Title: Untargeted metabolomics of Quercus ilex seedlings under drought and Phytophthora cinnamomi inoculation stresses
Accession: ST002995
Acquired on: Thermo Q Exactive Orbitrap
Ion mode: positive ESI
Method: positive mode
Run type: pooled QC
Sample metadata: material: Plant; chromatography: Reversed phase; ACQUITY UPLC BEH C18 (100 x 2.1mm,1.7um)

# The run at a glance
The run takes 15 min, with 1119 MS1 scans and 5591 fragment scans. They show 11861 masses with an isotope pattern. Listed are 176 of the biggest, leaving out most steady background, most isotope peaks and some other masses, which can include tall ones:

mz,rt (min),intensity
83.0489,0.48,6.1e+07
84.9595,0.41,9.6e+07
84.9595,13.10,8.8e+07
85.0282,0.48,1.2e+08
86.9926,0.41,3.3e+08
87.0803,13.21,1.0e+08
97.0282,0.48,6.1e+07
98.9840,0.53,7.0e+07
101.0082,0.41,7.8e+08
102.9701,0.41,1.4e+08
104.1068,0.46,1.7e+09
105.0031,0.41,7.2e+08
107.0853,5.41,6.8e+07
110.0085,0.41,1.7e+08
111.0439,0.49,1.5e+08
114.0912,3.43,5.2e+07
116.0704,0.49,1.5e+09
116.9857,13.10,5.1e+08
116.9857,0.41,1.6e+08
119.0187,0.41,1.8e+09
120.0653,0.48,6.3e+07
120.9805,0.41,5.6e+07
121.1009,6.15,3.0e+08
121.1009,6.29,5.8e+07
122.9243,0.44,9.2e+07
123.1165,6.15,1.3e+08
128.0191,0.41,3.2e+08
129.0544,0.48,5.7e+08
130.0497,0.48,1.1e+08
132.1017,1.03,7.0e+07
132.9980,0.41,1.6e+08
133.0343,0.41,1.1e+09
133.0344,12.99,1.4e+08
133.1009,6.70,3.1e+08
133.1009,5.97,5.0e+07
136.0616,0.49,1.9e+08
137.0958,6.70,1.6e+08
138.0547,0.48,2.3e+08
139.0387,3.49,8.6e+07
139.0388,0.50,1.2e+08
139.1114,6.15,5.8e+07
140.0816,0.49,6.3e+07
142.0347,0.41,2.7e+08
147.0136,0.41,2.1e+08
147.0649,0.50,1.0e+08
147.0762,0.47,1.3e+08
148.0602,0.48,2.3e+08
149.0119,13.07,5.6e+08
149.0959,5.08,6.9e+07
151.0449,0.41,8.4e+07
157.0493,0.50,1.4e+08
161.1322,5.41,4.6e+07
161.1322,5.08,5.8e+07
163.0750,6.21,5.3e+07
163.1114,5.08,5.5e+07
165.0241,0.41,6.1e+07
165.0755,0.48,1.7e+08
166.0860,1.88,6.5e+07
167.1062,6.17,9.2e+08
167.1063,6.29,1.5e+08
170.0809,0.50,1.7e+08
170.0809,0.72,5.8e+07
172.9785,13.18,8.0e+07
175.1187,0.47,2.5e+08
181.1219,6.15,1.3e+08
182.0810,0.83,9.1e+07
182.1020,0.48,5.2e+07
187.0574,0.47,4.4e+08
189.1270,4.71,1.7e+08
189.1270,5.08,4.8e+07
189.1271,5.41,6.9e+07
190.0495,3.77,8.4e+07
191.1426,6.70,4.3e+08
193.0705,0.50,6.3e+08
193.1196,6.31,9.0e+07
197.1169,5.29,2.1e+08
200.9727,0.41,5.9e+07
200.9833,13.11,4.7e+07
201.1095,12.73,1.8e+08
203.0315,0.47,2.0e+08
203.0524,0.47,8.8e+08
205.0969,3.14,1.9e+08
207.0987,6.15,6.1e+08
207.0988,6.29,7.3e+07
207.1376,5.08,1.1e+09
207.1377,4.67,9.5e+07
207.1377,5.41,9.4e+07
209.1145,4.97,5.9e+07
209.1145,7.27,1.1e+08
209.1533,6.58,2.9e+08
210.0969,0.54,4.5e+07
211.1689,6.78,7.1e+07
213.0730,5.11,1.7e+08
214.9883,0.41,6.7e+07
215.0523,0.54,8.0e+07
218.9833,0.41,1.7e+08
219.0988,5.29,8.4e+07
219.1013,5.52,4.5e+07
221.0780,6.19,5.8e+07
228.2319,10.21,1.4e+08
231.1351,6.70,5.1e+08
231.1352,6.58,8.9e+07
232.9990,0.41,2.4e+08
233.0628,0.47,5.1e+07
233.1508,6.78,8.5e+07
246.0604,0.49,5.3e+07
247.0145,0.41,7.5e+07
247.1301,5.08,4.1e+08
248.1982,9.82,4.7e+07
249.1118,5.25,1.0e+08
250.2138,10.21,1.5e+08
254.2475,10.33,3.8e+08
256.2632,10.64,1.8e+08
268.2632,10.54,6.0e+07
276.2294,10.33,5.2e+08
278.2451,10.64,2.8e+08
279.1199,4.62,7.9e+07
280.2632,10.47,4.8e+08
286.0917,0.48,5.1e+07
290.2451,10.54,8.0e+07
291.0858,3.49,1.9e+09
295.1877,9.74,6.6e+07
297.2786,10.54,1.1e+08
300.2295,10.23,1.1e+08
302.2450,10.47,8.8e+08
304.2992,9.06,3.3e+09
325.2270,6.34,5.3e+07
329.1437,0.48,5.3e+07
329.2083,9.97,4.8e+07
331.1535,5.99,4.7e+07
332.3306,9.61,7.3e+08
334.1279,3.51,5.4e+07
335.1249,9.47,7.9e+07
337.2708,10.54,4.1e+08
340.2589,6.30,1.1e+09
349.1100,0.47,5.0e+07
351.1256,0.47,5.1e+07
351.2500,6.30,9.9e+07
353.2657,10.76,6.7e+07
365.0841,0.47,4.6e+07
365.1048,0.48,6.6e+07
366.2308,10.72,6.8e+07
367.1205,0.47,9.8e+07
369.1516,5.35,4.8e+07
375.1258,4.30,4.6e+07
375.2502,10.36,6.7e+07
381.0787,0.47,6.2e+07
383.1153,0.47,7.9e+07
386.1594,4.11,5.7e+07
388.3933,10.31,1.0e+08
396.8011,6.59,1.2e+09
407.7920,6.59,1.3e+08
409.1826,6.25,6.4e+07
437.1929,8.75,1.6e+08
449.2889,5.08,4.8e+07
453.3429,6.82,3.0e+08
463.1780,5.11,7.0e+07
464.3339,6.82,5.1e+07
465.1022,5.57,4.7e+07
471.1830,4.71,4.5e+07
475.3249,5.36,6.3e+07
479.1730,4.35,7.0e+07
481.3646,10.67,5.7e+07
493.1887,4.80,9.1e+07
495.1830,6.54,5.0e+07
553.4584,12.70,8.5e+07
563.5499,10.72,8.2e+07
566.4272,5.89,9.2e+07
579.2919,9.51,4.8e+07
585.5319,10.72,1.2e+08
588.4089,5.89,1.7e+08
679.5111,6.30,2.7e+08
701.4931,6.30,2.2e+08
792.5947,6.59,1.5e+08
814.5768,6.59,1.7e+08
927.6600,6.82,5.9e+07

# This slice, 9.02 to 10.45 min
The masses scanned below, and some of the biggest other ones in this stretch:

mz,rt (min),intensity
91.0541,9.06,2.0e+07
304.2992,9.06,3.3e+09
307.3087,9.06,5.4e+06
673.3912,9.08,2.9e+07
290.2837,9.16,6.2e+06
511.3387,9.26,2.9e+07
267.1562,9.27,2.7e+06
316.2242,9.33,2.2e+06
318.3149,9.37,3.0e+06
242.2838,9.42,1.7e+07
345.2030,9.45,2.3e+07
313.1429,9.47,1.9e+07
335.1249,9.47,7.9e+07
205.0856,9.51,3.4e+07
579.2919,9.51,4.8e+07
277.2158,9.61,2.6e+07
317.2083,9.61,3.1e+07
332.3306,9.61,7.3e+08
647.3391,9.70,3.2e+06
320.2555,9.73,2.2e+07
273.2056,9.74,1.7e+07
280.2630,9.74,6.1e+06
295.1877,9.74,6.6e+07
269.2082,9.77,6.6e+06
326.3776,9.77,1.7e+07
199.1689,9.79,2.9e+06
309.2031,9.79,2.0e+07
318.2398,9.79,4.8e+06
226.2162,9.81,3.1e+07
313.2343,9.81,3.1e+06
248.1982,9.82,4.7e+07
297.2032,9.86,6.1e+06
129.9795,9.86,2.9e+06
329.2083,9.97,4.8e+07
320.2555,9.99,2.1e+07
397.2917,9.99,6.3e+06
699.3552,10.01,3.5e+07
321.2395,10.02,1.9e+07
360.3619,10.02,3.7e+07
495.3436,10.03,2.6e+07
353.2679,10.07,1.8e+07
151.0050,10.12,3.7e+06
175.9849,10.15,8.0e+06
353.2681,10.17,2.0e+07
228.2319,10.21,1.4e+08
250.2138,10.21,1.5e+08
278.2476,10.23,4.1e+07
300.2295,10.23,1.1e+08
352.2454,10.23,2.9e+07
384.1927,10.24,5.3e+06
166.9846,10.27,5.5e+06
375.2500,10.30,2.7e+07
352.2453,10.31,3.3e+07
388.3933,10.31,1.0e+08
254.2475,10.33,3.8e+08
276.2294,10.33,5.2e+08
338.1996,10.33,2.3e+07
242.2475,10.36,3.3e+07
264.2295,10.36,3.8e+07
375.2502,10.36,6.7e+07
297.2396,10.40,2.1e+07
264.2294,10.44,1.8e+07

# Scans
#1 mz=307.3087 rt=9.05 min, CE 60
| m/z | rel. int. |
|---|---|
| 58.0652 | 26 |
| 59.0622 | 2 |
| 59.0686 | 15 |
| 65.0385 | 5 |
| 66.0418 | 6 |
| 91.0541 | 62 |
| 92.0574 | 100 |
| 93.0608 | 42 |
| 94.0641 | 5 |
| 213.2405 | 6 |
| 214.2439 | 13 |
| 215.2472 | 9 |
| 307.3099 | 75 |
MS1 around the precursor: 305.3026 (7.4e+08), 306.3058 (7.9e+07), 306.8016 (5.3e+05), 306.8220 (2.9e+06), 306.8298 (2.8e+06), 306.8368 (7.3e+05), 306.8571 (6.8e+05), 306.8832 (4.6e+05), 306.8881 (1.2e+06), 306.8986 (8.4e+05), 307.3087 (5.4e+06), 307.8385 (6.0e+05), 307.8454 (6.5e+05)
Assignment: By mass alone: 91.0541 C7H7+, 65.0385 C5H5+, 58.0652 C3H8N+. Possible markers: 91.0541 (benzyl or tropylium).

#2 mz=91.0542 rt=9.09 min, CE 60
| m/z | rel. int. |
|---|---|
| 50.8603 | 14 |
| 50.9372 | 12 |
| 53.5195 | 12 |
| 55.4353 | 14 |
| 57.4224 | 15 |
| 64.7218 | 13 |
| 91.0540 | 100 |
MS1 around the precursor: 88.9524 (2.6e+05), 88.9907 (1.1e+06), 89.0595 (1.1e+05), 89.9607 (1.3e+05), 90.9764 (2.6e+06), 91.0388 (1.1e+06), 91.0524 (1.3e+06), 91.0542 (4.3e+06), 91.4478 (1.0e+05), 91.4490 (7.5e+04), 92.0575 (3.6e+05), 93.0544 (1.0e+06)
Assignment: Ion formula C7H7+; adduct and structure open. May be an in-source fragment. The spectrum may be mixed.

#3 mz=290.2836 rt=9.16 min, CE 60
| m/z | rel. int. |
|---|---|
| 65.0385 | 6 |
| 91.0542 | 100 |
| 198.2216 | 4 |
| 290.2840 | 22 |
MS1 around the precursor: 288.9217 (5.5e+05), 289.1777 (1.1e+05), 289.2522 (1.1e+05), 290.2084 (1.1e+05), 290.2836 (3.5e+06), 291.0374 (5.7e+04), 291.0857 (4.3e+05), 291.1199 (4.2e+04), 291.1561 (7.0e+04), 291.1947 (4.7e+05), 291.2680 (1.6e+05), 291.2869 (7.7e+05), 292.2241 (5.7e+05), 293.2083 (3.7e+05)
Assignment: [M]+ of C20H36N; probably benzyl-dimethyl-undecylazanium, CCCCCCCCCCC[N+](C)(C)Cc1ccccc1 or a near isomer. Class: Benzene and substituted derivatives.
Annotated peaks: m/z 65.0385 C5H5+; m/z 91.0542 C7H7+; m/z 290.2840 precursor

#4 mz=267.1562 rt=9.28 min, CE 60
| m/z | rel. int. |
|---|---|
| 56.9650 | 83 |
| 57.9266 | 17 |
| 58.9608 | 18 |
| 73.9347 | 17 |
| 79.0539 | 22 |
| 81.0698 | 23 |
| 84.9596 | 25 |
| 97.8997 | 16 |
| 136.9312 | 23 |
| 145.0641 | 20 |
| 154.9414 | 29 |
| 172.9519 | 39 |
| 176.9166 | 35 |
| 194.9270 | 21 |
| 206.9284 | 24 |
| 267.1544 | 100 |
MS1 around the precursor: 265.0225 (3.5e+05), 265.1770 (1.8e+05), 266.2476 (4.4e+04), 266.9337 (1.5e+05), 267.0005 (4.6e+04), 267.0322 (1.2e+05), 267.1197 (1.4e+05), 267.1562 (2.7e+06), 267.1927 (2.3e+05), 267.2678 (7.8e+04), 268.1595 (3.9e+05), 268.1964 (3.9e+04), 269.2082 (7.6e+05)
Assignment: By mass alone: 81.0698 C6H9+.

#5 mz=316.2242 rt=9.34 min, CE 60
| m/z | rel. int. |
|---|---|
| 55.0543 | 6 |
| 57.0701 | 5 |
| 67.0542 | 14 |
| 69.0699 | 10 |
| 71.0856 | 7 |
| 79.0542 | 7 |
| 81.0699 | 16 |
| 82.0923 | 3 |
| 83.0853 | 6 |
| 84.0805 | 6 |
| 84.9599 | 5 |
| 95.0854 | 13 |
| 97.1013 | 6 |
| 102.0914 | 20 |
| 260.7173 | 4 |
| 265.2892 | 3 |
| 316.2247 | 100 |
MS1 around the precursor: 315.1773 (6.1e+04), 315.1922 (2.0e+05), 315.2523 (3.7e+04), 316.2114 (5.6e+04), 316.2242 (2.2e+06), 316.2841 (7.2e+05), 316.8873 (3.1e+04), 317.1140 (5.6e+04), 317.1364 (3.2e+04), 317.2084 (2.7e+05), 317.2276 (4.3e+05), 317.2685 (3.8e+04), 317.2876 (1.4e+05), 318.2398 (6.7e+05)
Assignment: Candidate ion formulas, none certain: C18H31NNaO2+ 0.28. By mass alone: 102.0914 C5H12NO+, 97.1013 C7H13+, 95.0854 C7H11+, 84.0805 C5H10N+, 83.0853 C6H11+, 81.0699 C6H9+, 79.0542 C6H7+, 71.0856 C5H11+, 69.0699 C5H9+, 67.0542 C5H7+, 57.0701 C4H9+, 55.0543 C4H7+. Possible markers: 84.0805 (lysine or pipecolate immonium).

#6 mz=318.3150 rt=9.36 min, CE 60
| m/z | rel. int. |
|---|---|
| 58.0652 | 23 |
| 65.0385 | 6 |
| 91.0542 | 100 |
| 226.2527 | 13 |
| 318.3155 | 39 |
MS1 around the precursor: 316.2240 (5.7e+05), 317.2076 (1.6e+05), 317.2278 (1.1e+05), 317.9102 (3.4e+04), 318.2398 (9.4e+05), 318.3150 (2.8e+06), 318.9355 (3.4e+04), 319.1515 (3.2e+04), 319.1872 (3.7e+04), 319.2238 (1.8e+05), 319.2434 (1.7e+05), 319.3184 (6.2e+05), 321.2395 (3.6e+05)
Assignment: [M]+ of C22H40N; probably Benzalkonium, CCCCCCCCCCCCC[N+](C)(C)Cc1ccccc1 or a near isomer. Class: Benzene and substituted derivatives.
Annotated peaks: m/z 58.0652 C3H8N+; m/z 65.0385 C5H5+; m/z 91.0542 C7H7+; m/z 226.2527 C15H32N+; m/z 318.3155 precursor

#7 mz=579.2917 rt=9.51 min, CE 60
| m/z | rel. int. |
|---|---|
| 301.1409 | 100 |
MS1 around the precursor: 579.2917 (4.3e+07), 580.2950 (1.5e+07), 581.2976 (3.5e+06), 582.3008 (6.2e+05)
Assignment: Ion formula probably C32H44NaO8+. This scan alone may not settle the call.
Annotated peaks: m/z 301.1409 C16H22NaO4+

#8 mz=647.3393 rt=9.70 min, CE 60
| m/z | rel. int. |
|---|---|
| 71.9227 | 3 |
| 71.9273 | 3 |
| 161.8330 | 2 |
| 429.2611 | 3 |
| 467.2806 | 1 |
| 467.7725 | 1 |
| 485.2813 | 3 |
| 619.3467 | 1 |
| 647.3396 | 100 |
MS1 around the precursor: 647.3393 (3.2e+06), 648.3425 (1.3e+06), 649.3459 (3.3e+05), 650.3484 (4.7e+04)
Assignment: Ion C33H52NaO11+, likely [M+Na]+ of C33H52O11; structure open.

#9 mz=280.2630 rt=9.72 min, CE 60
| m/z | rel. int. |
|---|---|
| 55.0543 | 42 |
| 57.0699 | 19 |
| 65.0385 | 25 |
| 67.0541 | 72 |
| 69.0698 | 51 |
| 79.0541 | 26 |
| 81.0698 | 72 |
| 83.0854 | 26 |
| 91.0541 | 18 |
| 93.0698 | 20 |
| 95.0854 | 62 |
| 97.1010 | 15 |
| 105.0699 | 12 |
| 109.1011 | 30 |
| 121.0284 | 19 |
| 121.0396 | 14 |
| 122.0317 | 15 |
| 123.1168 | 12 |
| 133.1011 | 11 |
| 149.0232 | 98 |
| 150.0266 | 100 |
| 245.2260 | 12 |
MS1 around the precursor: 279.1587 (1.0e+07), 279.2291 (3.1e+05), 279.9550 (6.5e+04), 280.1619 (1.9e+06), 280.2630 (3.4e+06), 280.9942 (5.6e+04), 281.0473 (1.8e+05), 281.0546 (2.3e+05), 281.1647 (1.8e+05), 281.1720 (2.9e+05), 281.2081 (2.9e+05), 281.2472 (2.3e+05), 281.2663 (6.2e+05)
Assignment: Ion formula probably C18H34NO+.
Annotated peaks: m/z 55.0543 C4H7+; m/z 57.0699 C4H9+; m/z 65.0385 C5H5+; m/z 67.0541 C5H7+; m/z 69.0698 C5H9+; m/z 79.0541 C6H7+; m/z 81.0698 C6H9+; m/z 83.0854 C6H11+; m/z 91.0541 C7H7+; m/z 93.0698 C7H9+; m/z 95.0854 C7H11+; m/z 97.1010 C7H13+; m/z 105.0699 C8H9+; m/z 109.1011 C8H13+; m/z 123.1168 C9H15+; m/z 133.1011 C10H13+; m/z 245.2260 C18H29+

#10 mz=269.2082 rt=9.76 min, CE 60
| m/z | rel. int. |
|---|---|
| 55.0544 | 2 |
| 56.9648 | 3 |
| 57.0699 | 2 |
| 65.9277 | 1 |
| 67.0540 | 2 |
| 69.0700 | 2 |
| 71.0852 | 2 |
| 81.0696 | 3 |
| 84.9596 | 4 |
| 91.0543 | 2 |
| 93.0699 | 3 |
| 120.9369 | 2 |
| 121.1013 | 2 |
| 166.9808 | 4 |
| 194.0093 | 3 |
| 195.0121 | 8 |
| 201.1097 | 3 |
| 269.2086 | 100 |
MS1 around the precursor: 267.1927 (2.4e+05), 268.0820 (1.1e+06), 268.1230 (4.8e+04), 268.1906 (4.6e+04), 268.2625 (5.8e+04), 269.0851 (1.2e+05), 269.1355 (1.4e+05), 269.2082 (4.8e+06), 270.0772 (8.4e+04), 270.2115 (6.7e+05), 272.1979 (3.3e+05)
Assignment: By mass alone: 71.0852 C5H11+, 69.0700 C5H9+, 67.0540 C5H7+, 57.0699 C4H9+, 55.0544 C4H7+.

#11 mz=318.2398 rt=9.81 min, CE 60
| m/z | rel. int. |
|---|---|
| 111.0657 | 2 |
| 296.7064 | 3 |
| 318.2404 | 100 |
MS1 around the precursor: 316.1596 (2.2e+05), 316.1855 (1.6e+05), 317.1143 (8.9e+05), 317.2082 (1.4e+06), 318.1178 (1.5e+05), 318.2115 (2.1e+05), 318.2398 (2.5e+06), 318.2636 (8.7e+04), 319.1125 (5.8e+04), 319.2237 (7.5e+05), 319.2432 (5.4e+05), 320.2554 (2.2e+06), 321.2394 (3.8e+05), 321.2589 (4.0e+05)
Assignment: Ion formula C18H33NNaO2+; adduct and structure open. This ion alone may not settle the call.

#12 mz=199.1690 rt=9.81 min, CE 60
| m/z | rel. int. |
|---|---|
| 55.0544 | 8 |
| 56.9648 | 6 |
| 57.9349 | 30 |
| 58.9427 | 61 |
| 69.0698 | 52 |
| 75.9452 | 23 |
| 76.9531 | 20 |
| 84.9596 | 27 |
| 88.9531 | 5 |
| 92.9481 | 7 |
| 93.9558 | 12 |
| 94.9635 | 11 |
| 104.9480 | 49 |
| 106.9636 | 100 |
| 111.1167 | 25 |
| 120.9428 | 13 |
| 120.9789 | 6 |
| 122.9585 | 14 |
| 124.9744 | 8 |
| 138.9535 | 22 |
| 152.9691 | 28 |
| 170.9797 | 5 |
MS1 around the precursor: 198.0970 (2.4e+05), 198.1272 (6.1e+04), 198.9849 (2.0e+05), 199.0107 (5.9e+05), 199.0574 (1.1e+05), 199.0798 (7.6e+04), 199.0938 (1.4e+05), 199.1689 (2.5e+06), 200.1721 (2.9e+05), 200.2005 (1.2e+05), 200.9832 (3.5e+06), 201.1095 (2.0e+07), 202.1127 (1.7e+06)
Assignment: Ion C12H23O2+, likely [M+H]+ of C12H22O2; structure open. Some main peaks are unassigned, so the spectrum may be mixed.

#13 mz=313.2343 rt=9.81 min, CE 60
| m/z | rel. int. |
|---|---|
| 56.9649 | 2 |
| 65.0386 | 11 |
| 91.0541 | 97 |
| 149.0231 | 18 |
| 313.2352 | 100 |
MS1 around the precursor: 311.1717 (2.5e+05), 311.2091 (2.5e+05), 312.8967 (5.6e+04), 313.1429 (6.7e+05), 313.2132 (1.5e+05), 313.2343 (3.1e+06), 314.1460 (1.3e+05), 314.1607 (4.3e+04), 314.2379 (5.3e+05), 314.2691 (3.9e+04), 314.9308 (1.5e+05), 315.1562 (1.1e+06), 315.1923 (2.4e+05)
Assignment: Candidate ion formulas, none certain: C16H34NaO4+ 0.28. By mass alone: 91.0541 C7H7+, 65.0386 C5H5+. Possible markers: 91.0541 (benzyl or tropylium).

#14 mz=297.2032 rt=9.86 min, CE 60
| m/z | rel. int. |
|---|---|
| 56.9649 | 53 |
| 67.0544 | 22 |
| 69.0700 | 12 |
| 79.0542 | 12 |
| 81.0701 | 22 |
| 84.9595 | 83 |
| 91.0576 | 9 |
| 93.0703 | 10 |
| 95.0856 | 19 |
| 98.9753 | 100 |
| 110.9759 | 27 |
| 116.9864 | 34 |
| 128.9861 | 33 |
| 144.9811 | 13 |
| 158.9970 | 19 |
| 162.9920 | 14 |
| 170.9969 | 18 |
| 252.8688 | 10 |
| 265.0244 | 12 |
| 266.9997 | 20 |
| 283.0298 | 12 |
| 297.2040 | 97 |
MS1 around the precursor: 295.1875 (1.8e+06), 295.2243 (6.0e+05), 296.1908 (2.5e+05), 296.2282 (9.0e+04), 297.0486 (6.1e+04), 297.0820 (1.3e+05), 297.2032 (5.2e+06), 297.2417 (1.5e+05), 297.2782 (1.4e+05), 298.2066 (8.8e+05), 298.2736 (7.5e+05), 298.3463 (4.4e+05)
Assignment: By mass alone: 95.0856 C7H11+, 81.0701 C6H9+, 79.0542 C6H7+, 69.0700 C5H9+, 67.0544 C5H7+.

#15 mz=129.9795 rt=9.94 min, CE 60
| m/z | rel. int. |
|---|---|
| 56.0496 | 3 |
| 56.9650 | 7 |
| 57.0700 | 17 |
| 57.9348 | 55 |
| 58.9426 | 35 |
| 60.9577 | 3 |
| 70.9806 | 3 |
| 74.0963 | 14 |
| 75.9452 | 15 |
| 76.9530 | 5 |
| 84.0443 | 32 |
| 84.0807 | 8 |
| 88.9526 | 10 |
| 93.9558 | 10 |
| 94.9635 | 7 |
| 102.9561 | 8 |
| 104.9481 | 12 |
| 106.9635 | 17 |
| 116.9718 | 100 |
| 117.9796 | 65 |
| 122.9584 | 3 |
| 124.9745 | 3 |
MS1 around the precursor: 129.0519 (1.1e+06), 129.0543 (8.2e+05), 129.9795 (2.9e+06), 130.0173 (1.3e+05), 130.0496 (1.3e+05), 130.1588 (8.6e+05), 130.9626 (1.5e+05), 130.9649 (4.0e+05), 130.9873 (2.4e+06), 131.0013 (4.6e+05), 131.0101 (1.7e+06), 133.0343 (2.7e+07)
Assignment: Likely inorganic or metal-containing ion.

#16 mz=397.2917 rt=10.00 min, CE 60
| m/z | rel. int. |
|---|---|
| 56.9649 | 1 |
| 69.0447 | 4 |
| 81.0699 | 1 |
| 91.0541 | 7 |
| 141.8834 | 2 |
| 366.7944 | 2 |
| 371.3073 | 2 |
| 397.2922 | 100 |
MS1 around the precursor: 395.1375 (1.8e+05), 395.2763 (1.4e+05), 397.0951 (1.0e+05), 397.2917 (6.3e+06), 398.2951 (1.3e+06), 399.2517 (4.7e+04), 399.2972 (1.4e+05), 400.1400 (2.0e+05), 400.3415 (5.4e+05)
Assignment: Candidate ion formulas, none certain: C19H37N6O3+ 0.29. By mass alone: 91.0541 C7H7+, 81.0699 C6H9+, 69.0447 C3H5N2+. Possible markers: 91.0541 (benzyl or tropylium).

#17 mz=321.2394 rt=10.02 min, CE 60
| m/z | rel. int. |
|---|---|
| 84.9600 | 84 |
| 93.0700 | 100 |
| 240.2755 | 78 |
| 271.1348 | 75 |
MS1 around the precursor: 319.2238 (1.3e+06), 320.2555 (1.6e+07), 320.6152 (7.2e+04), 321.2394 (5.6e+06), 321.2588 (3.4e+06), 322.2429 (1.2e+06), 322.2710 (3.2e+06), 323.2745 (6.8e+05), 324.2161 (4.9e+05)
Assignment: Ion formula C18H34NaO3+; adduct and structure open. This ion alone may not settle the call.

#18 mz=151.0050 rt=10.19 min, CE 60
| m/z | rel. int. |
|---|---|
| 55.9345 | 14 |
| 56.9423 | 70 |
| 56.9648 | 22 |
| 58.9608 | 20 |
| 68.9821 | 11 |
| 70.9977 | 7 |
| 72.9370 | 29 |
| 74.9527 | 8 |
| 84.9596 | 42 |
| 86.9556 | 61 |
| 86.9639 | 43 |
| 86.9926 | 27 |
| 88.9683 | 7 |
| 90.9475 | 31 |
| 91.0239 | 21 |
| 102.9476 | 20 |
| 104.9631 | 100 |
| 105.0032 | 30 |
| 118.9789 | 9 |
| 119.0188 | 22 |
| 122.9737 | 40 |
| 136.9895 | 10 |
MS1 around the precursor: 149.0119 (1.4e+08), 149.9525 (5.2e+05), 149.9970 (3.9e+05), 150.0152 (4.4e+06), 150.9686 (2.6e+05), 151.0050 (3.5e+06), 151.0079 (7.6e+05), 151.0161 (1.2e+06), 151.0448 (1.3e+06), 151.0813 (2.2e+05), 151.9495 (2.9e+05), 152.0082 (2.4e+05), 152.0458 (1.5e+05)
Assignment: Likely inorganic or metal-containing ion. The spectrum may be mixed.

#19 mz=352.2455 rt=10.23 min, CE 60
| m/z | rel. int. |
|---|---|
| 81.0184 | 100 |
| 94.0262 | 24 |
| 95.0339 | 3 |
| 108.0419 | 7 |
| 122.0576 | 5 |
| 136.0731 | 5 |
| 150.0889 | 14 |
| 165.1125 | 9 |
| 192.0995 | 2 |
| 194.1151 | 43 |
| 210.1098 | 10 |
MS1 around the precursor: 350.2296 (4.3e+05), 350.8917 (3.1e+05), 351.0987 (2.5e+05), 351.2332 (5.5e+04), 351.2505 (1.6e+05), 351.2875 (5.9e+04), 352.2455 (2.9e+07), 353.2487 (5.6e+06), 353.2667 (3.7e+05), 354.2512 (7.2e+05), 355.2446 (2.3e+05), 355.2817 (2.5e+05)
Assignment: Ion C18H35NNaO4+, likely [M+Na]+ of C18H35NO4; structure open.
Annotated peaks: m/z 94.0262 C3H5NNaO+; m/z 108.0419 C4H7NNaO+; m/z 122.0576 C5H9NNaO+; m/z 136.0731 C6H11NNaO+; m/z 150.0889 C7H13NNaO+; m/z 165.1125 C7H17O4+; m/z 194.1151 C9H17NNaO2+; m/z 210.1098 C9H17NNaO3+
Ranked candidates for C18H35NO4 [M+Na]+: CCCCCCCCC1OOC(CCCCCCCC(N)=O)O1 (in silico), p=0.19; not listed, p=0.81

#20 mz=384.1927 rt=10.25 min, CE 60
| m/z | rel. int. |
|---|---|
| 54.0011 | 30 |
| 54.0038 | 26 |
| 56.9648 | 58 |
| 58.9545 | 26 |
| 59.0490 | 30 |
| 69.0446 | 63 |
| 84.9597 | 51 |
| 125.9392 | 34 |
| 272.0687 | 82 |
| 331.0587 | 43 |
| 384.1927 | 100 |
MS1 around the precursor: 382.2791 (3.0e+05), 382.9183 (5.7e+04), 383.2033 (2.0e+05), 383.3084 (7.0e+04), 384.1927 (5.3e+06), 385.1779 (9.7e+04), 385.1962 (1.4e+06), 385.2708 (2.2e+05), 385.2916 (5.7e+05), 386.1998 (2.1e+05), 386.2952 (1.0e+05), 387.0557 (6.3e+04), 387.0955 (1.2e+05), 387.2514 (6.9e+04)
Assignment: Tentatively Octocrylene, CCCCC(CC)COC(=O)C(C#N)=C(c1ccccc1)c1ccccc1 (C24H27NO2, [M+Na]+). Some main peaks are unassigned, so the spectrum may be mixed.

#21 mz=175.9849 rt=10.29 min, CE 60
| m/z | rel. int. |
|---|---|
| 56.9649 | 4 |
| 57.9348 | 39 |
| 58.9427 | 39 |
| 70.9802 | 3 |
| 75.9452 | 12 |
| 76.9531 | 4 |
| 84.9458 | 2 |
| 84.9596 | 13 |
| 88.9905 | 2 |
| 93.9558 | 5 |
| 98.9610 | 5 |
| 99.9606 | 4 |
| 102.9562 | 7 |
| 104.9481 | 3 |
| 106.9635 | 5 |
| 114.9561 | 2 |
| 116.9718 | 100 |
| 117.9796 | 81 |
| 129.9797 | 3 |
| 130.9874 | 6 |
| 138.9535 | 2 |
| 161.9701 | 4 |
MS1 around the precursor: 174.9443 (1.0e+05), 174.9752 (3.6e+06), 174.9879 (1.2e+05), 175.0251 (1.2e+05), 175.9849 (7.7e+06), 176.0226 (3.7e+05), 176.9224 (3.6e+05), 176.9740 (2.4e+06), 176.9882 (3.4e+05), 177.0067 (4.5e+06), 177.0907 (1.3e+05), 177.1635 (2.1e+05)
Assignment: Likely inorganic or metal-containing ion.

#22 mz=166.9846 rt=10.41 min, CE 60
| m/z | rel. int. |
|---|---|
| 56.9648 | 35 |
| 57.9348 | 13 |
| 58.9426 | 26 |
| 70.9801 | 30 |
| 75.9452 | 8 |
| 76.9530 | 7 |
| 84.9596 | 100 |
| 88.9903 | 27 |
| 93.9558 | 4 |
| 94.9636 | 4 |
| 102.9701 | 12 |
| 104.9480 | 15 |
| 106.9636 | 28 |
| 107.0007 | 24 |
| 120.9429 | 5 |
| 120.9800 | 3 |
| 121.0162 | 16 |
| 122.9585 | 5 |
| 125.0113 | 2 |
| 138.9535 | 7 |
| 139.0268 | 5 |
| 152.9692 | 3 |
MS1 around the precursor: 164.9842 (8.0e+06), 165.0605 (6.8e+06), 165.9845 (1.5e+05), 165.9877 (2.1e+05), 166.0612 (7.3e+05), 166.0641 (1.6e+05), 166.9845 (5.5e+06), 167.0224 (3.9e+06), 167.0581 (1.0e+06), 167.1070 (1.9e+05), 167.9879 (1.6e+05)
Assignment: Likely inorganic or metal-containing ion. The spectrum may be mixed.

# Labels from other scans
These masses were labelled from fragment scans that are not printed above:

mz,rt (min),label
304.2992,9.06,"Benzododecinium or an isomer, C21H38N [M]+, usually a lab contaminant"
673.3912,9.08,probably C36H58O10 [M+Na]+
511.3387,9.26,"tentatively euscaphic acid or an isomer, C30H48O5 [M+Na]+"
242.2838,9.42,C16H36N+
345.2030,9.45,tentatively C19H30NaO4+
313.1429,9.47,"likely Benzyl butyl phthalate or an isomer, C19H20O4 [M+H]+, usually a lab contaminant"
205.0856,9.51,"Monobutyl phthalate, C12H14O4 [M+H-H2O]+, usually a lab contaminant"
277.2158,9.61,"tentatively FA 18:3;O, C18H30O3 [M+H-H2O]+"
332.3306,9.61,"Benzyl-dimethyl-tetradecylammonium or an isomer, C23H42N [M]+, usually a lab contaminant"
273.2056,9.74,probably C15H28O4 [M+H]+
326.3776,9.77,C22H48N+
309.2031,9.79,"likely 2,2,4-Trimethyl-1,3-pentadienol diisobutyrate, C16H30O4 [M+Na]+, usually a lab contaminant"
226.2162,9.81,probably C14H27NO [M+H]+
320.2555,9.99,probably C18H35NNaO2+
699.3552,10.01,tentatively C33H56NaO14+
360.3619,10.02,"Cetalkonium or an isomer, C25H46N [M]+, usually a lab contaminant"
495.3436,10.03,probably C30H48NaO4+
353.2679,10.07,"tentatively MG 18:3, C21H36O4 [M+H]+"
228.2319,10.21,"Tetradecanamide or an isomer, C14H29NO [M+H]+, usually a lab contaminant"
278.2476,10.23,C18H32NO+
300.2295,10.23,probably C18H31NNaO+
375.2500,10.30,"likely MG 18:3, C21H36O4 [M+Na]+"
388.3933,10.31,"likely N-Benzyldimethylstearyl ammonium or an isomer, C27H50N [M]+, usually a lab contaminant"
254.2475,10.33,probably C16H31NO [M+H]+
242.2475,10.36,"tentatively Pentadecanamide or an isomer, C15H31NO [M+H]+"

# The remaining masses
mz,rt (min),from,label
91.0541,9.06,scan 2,probably C7H7+ (the spectrum may be mixed)
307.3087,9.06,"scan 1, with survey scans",probably an isotope peak of 304.2992
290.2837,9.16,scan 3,"likely benzyl-dimethyl-undecylazanium or an isomer, C20H36N [M]+, usually a lab contaminant"
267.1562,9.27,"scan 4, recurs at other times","unknown (perhaps background, or a peak's tail)"
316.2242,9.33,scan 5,unknown
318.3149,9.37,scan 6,"likely Benzalkonium or an isomer, C22H40N [M]+, usually a lab contaminant"
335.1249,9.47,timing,"probably [M+Na]+ of the molecule that gives 313.1429 (likely Benzyl butyl phthalate or an isomer), usually a lab contaminant"
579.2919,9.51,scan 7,tentatively C32H44NaO8+
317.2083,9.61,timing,probably [M+Na]+ of the molecule that gives 277.2158 (tentatively FA 18:3;O)
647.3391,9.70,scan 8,probably C33H52O11 [M+Na]+
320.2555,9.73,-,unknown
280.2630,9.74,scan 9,tentatively C18H34NO+
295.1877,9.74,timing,probably [M+Na]+ of the molecule that gives 273.2056 (C15H28O4)
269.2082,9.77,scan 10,unknown
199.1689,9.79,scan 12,probably C12H22O2 [M+H]+ (the spectrum may be mixed)
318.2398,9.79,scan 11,probably C18H33NNaO2+
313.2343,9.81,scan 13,unknown
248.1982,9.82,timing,probably [M+Na]+ of the molecule that gives 226.2162 (C14H27NO)
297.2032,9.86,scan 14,unknown
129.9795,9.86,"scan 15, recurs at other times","probably an inorganic or metal-containing ion (perhaps background, or a peak's tail)"
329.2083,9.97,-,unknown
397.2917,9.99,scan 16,unknown
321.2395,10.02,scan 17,probably C18H34NaO3+
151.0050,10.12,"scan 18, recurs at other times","probably an inorganic or metal-containing ion (perhaps background, or a peak's tail)"
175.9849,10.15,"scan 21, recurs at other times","probably an inorganic or metal-containing ion (perhaps background, or a peak's tail)"
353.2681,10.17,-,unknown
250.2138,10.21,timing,"probably [M+Na]+ of the molecule that gives 228.2319 (Tetradecanamide or an isomer), usually a lab contaminant"
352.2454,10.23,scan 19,probably C18H35NO4 [M+Na]+
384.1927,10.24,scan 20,"tentatively Octocrylene, C24H27NO2 [M+Na]+ (the spectrum may be mixed), usually a lab contaminant"
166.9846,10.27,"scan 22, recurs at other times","probably an inorganic or metal-containing ion (perhaps background, or a peak's tail)"
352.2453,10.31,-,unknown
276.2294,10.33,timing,probably [M+Na]+ of the molecule that gives 254.2475 (C16H31NO)
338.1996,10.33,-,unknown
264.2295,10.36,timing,probably [M+Na]+ of the molecule that gives 242.2475 (tentatively Pentadecanamide or an isomer)
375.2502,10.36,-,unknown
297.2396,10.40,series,"probably a PEG-type polymer or detergent, in a series 44.026 Da apart in neutral mass"
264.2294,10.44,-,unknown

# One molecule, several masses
- At 9.47 min, 2 masses probably come from one molecule, likely Benzyl butyl phthalate or an isomer (C19H20O4), usually a lab contaminant: 313.1429 [M+H]+ and 335.1249 [M+Na]+.
- At 9.61 min, 2 masses probably come from one molecule, tentatively FA 18:3;O (C18H30O3): 277.2158 [M+H-H2O]+ and 317.2083 [M+Na]+.
- At 9.74 min, 2 masses probably come from one molecule, C15H28O4: 273.2056 [M+H]+ and 295.1877 [M+Na]+.
- At 9.81 min, 2 masses probably come from one molecule, C14H27NO: 226.2162 [M+H]+ and 248.1982 [M+Na]+.
- At 10.21 min, 2 masses probably come from one molecule, Tetradecanamide or an isomer (C14H29NO), usually a lab contaminant: 228.2319 [M+H]+ and 250.2138 [M+Na]+.
- At 10.33 min, 2 masses probably come from one molecule, C16H31NO: 254.2475 [M+H]+ and 276.2294 [M+Na]+.
- At 10.36 min, 2 masses probably come from one molecule, tentatively Pentadecanamide or an isomer (C15H31NO): 242.2475 [M+H]+ and 264.2295 [M+Na]+.